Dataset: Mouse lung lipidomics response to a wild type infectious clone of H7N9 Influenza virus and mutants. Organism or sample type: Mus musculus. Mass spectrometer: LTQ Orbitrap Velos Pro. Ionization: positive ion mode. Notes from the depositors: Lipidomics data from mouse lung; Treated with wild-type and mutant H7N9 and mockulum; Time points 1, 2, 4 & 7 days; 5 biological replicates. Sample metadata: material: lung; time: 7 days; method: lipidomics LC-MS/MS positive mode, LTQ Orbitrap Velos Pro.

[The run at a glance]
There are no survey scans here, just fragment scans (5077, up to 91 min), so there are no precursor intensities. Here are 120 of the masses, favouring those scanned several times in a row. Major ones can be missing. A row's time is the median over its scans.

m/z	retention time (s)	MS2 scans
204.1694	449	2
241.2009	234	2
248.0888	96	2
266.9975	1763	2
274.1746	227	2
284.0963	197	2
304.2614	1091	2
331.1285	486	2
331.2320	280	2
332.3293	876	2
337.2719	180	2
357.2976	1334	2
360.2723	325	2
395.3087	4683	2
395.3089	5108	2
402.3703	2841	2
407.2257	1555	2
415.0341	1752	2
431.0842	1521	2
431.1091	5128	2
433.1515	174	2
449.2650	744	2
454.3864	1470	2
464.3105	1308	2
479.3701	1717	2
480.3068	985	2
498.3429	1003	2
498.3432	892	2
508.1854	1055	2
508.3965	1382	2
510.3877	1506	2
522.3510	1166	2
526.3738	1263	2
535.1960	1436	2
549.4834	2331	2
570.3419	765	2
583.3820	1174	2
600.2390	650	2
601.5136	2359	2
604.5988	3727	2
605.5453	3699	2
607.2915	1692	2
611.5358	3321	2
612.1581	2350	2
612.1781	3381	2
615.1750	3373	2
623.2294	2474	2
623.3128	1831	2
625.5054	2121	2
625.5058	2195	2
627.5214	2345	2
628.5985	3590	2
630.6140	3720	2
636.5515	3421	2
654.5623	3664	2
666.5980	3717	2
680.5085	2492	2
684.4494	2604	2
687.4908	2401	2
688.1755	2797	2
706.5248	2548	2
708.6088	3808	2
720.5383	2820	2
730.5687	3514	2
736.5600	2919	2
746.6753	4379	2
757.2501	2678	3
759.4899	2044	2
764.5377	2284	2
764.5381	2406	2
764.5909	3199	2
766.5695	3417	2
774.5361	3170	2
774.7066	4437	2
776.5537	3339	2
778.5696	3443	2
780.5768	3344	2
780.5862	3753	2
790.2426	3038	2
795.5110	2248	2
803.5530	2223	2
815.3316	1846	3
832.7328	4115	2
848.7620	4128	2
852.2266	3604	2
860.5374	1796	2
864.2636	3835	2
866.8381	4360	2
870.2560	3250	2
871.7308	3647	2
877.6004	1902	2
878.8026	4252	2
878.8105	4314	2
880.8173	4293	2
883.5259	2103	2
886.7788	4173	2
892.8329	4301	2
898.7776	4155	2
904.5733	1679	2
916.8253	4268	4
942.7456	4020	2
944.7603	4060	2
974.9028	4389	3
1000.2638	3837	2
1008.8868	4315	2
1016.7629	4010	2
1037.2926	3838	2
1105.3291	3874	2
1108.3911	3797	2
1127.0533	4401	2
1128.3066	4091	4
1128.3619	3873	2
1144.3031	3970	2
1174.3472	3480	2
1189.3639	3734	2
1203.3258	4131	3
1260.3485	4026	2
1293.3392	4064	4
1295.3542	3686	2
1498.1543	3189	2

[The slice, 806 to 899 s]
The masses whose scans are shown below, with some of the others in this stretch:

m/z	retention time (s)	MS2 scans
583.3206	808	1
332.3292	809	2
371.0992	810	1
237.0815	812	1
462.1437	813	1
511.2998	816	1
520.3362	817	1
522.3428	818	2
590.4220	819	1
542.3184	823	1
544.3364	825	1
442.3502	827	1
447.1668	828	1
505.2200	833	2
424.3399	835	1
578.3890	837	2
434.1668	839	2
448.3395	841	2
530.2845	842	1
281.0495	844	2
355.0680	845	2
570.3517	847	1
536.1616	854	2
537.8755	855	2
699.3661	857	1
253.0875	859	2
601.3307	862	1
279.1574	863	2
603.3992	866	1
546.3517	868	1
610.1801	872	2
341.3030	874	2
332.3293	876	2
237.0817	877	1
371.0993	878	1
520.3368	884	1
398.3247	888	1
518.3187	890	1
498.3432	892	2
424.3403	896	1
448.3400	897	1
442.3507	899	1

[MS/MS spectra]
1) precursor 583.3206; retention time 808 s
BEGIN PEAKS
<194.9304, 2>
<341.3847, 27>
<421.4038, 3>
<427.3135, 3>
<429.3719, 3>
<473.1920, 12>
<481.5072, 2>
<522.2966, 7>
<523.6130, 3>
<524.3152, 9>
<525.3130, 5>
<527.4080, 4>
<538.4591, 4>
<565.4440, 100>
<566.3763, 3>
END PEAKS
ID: Best ion formula, uncertain: C32H48NaO8+. Some main peaks are unassigned, so the spectrum may be mixed.

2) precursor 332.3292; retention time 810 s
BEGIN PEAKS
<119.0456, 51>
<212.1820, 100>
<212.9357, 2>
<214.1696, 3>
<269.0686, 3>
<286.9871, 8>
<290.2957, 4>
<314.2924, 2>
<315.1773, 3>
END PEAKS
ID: Composition C23H42N+; not identified further. This scan alone may not settle the call. Some main peaks are unassigned, so the spectrum may be mixed.

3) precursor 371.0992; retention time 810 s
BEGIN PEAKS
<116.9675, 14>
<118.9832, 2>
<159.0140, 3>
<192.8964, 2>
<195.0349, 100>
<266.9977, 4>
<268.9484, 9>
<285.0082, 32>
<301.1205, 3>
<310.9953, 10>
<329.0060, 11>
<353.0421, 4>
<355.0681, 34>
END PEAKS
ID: Reads as siloxane background ion. This scan alone may not settle the call. Confidence 0.93.

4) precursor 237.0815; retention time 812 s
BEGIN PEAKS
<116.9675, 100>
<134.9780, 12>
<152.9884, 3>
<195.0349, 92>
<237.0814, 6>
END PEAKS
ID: Reads as inorganic or metal-containing ion. Confidence 0.93.

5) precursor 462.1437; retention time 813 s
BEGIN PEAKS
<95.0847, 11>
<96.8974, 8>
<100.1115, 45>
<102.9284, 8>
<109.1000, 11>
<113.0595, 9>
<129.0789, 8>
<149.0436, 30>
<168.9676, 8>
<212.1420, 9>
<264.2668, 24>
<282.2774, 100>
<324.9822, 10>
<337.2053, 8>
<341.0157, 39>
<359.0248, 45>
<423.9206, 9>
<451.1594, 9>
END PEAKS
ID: Low-mass fragments fit 113.0595 C6H9O2+, 109.1000 C8H13+, 100.1115 C6H14N+, 95.0847 C7H11+.

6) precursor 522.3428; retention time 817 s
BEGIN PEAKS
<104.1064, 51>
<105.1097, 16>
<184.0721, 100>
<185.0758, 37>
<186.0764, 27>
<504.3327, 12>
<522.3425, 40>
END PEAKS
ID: Probably LPC 18:2, C26H50NO7P, as [M+H]+. The selected precursor is its M+2 isotope peak. Confidence 0.81.

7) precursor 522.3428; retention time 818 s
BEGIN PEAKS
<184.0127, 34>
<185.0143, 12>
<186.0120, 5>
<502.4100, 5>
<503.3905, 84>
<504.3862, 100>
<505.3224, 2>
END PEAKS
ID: Composition C26H51NO7P+; not identified further. The selected precursor is its M+2 isotope peak.

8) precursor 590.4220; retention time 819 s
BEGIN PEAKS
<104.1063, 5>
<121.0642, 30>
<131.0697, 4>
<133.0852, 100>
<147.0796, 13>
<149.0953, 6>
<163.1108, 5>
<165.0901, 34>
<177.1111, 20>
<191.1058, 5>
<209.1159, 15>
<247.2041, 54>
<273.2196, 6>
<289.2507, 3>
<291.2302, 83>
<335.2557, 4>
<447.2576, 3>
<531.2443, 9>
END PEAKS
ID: Tentatively CCCCCCCCCc1ccc(OCCOCCOCCOCCOCCOCCOCCOCCO)cc1 or a related isomer (C31H56O9, [M+NH4]+). Confidence 0.52. Class: Phenol ethers.
Chance of each structure for C31H56O9 [M+NH4]+:
CCCCCCCCCc1ccc(OCCOCCOCCOCCOCCOCCOCCOCCO)cc1 26%
CCCCCCC(C)(C)c1ccc(OCCOCCOCCOCCOCCOCCOCCOCCO)cc1 8%
CCCCC(CCCC)c1ccc(OCCOCCOCCOCCOCCOCCOCCOCCO)cc1 4%
CCC(C)CCC(CC)c1ccc(OCCOCCOCCOCCOCCOCCOCCOCCO)cc1 4%
other 58%

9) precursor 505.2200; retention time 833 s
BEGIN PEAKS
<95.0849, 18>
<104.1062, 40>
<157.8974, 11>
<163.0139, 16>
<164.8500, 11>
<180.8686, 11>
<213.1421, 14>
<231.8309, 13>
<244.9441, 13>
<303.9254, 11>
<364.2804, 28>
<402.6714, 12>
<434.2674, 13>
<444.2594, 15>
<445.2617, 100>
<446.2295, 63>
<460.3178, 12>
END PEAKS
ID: Low-mass fragments fit 104.1062 C5H14NO+, 95.0849 C7H11+.

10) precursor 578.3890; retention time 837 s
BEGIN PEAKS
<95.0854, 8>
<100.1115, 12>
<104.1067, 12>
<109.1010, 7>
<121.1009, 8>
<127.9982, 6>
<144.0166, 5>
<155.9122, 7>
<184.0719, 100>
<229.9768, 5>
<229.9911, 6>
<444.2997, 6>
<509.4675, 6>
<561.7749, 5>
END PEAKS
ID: Low-mass fragments fit 121.1009 C9H13+, 109.1010 C8H13+, 104.1067 C5H14NO+, 100.1115 C6H14N+, 95.0854 C7H11+.

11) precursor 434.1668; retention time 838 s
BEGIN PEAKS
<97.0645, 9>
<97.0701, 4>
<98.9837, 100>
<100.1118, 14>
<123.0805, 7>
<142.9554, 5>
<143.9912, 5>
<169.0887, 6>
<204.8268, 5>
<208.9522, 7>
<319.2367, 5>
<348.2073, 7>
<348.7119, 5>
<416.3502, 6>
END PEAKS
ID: Low-mass fragments fit 123.0805 C8H11O+, 100.1118 C6H14N+, 97.0645 C6H9O+.

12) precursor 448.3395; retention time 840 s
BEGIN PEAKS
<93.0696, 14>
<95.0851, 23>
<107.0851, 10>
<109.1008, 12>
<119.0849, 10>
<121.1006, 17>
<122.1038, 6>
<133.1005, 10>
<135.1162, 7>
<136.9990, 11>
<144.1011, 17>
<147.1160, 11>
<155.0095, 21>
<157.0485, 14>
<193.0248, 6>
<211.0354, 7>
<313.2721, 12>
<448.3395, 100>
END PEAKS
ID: Fragment formulas: 144.1011 C7H14NO2+, 121.1006 C9H13+, 95.0851 C7H11+. Composition C27H46NO4+; not identified further. Confidence 0.91.

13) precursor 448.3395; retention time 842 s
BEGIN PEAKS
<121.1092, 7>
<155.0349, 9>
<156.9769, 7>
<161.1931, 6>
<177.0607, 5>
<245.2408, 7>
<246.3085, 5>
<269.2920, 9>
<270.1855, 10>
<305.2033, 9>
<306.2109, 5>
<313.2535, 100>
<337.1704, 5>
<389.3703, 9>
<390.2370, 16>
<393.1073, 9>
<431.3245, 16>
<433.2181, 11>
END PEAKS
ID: Best ion formula, uncertain: C27H46NO4+.

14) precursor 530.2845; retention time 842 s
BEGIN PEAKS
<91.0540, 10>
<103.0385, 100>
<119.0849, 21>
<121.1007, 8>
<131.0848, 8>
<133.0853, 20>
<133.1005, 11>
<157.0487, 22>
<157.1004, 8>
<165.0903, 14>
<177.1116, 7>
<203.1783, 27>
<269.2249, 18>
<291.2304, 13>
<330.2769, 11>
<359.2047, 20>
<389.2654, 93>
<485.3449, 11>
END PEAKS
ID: Ion C26H45NO8P+, likely [M+H]+ of C26H44NO8P; structure open. Confidence 0.96. Class: Glycerophospholipids.
Chance of each structure for C26H44NO8P [M+H]+:
CCCCCC=CCC=CCC=CCC=CCCCC(=O)OCC(COP(=O)(O)OCCN)OC=O (in silico) 7%
CCCCCC=CCC=CCC=CCC=CCCCC(=O)OC(COC=O)COP(=O)(O)OCCN (in silico) 6%
other 87%

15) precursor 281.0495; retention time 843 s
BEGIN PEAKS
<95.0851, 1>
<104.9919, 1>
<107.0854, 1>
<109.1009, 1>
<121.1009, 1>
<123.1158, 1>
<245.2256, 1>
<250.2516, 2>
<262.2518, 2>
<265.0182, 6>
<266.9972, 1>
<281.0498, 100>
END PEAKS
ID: Low-mass fragments fit 107.0854 C8H11+.

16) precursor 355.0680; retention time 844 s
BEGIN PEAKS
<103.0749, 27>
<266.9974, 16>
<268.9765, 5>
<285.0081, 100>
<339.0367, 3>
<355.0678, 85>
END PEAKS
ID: Reads as siloxane background ion. Confidence 0.95.

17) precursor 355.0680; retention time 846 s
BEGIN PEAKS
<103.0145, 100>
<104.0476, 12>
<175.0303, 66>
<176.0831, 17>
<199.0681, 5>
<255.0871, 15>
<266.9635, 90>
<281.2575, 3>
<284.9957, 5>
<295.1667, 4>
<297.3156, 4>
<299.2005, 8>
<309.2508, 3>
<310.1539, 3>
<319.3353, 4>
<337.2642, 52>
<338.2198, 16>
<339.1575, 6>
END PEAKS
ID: Reads as siloxane background ion. This scan alone may not settle the call. Confidence 0.93.

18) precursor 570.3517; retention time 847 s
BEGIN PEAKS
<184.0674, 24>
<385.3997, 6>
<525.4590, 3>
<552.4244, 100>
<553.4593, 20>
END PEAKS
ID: Composition C30H53NO7P+; not identified further. This scan alone may not settle the call. Some main peaks are unassigned, so the spectrum may be mixed.

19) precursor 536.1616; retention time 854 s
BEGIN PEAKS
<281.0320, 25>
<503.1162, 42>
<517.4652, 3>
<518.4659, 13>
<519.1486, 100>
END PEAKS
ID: Reads as siloxane background ion. This scan alone may not settle the call. Confidence 0.93.

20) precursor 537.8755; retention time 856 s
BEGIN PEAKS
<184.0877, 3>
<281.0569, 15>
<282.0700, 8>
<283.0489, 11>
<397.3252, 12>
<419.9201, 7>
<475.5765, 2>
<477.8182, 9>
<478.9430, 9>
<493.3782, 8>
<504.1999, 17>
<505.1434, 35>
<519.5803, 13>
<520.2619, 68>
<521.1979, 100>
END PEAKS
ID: Reads as inorganic or metal-containing ion. This scan alone may not settle the call. Confidence 0.78.

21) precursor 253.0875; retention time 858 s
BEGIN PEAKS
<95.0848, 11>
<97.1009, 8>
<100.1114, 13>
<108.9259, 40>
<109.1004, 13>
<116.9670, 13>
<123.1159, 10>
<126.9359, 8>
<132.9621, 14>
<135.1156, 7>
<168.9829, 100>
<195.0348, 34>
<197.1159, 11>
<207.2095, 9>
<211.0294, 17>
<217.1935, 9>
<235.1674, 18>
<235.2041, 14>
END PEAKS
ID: Low-mass fragments fit 135.1156 C10H15+, 123.1159 C9H15+, 109.1004 C8H13+, 97.1009 C7H13+, 95.0848 C7H11+.

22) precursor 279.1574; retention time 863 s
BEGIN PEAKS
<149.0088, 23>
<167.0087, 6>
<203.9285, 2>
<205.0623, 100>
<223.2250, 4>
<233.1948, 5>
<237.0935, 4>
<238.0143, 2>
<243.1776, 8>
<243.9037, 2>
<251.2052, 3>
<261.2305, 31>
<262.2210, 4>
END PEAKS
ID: Composition C16H23O4+; not identified further. This scan alone may not settle the call. Some main peaks are unassigned, so the spectrum may be mixed.

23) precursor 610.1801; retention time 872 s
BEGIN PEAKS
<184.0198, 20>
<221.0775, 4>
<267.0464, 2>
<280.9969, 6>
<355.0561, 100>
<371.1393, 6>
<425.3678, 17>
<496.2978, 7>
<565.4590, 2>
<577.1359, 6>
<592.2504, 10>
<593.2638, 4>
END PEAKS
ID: Reads as siloxane background ion. This scan alone may not settle the call. Confidence 0.93.

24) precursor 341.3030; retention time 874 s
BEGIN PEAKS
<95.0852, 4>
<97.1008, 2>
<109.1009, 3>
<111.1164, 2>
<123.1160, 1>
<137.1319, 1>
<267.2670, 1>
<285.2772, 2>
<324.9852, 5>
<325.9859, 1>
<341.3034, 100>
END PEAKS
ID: Composition C21H41O3+; not identified further. Confidence 1.00. Class: Glycerolipids.

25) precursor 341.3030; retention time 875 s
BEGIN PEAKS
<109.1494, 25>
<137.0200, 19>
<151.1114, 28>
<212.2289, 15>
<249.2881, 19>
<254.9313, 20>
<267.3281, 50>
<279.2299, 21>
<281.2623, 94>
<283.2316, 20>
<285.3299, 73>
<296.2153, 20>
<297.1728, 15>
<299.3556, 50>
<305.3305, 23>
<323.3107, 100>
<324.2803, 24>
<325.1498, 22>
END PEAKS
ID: Peaks explained: 279.2299 C18H31O2+, 151.1114 C10H15O+. Best ion formula, uncertain: C21H41O3+. Some main peaks are unassigned, so the spectrum may be mixed.

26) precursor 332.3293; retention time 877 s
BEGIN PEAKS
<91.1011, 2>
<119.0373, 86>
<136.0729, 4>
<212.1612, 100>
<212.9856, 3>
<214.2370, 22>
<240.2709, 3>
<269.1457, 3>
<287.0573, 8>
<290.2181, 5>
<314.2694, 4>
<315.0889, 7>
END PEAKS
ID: Composition C23H42N+; not identified further. This scan alone may not settle the call. Some main peaks are unassigned, so the spectrum may be mixed.

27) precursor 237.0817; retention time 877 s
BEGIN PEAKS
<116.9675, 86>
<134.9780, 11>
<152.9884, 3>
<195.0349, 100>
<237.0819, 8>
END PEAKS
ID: Reads as inorganic or metal-containing ion. Confidence 0.93.

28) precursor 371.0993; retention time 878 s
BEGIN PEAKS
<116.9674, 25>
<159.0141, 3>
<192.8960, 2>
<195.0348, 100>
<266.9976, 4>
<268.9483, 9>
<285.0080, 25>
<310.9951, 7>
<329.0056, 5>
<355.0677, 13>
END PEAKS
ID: Reads as siloxane background ion. This scan alone may not settle the call. Confidence 0.93.

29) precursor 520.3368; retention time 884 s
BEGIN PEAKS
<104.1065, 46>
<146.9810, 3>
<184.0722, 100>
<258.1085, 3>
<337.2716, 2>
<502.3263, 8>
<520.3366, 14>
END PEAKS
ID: Ion C26H51NO7P+, likely [M+H]+ of C26H50NO7P; structure open. Confidence 0.97. Class: Glycerophospholipids.

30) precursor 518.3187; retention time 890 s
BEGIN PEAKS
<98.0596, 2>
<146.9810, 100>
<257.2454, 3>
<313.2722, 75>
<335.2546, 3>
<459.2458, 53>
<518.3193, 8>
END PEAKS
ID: Ion C24H50NNaO7P+, likely [M+Na]+ of C24H50NO7P; structure open. Confidence 1.00. Class: Glycerophospholipids.

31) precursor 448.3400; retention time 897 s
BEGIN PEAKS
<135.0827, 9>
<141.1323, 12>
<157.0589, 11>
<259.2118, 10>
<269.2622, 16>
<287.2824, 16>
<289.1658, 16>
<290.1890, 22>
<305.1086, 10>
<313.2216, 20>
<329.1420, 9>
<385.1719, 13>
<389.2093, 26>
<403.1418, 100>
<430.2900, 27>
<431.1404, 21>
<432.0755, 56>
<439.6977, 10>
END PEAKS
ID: Best ion formula, uncertain: C27H46NO4+. Some main peaks are unassigned, so the spectrum may be mixed.

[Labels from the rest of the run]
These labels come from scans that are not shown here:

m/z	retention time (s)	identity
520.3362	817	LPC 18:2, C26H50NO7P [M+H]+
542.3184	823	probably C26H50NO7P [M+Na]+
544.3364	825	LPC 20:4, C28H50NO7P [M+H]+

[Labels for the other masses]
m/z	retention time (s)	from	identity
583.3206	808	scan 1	tentatively C32H48NaO8+ (the spectrum may be mixed)
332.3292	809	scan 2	probably C23H42N+ (the spectrum may be mixed)
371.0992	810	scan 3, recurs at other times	probably a siloxane background ion (perhaps background, or a peak's tail)
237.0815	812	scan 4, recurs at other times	probably an inorganic or metal-containing ion (perhaps background, or a peak's tail)
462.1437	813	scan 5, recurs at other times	unassigned (perhaps background, or a peak's tail)
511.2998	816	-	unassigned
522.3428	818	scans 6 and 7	perhaps an isotope peak of C26H51NO7P+
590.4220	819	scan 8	tentatively CCCCCCCCCc1ccc(OCCOCCOCCOCCOCCOCCOCCOCCO)cc1 or an isomer, C31H56O9 [M+NH4]+, usually a lab contaminant
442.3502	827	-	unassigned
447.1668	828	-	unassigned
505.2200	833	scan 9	unassigned
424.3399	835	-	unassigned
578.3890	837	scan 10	unassigned
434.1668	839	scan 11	unassigned
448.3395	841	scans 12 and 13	C27H46NO4+
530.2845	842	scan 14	probably C26H44NO8P [M+H]+
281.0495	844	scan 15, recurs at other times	unassigned (perhaps background, or a peak's tail)
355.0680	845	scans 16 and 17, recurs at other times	probably a siloxane background ion (perhaps background, or a peak's tail)
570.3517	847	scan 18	probably C30H53NO7P+ (the spectrum may be mixed)
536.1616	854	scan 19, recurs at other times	probably a siloxane background ion (perhaps background, or a peak's tail)
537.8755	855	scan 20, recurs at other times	probably an inorganic or metal-containing ion (perhaps background, or a peak's tail)
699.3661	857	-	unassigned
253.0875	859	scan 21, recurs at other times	unassigned (perhaps background, or a peak's tail)
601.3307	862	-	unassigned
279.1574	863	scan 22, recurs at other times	probably C16H23O4+ (the spectrum may be mixed) (perhaps background, or a peak's tail)
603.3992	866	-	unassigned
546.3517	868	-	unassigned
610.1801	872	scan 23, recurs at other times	probably a siloxane background ion (perhaps background, or a peak's tail)
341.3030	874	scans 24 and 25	C21H41O3+
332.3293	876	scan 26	probably C23H42N+ (the spectrum may be mixed)
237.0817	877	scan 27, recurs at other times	probably an inorganic or metal-containing ion (perhaps background, or a peak's tail)
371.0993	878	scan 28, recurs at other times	probably a siloxane background ion (perhaps background, or a peak's tail)
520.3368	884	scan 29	probably C26H50NO7P [M+H]+
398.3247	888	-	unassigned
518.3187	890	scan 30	probably C24H50NO7P [M+Na]+
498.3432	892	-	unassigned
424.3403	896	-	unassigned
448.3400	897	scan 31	tentatively C27H46NO4+ (the spectrum may be mixed)
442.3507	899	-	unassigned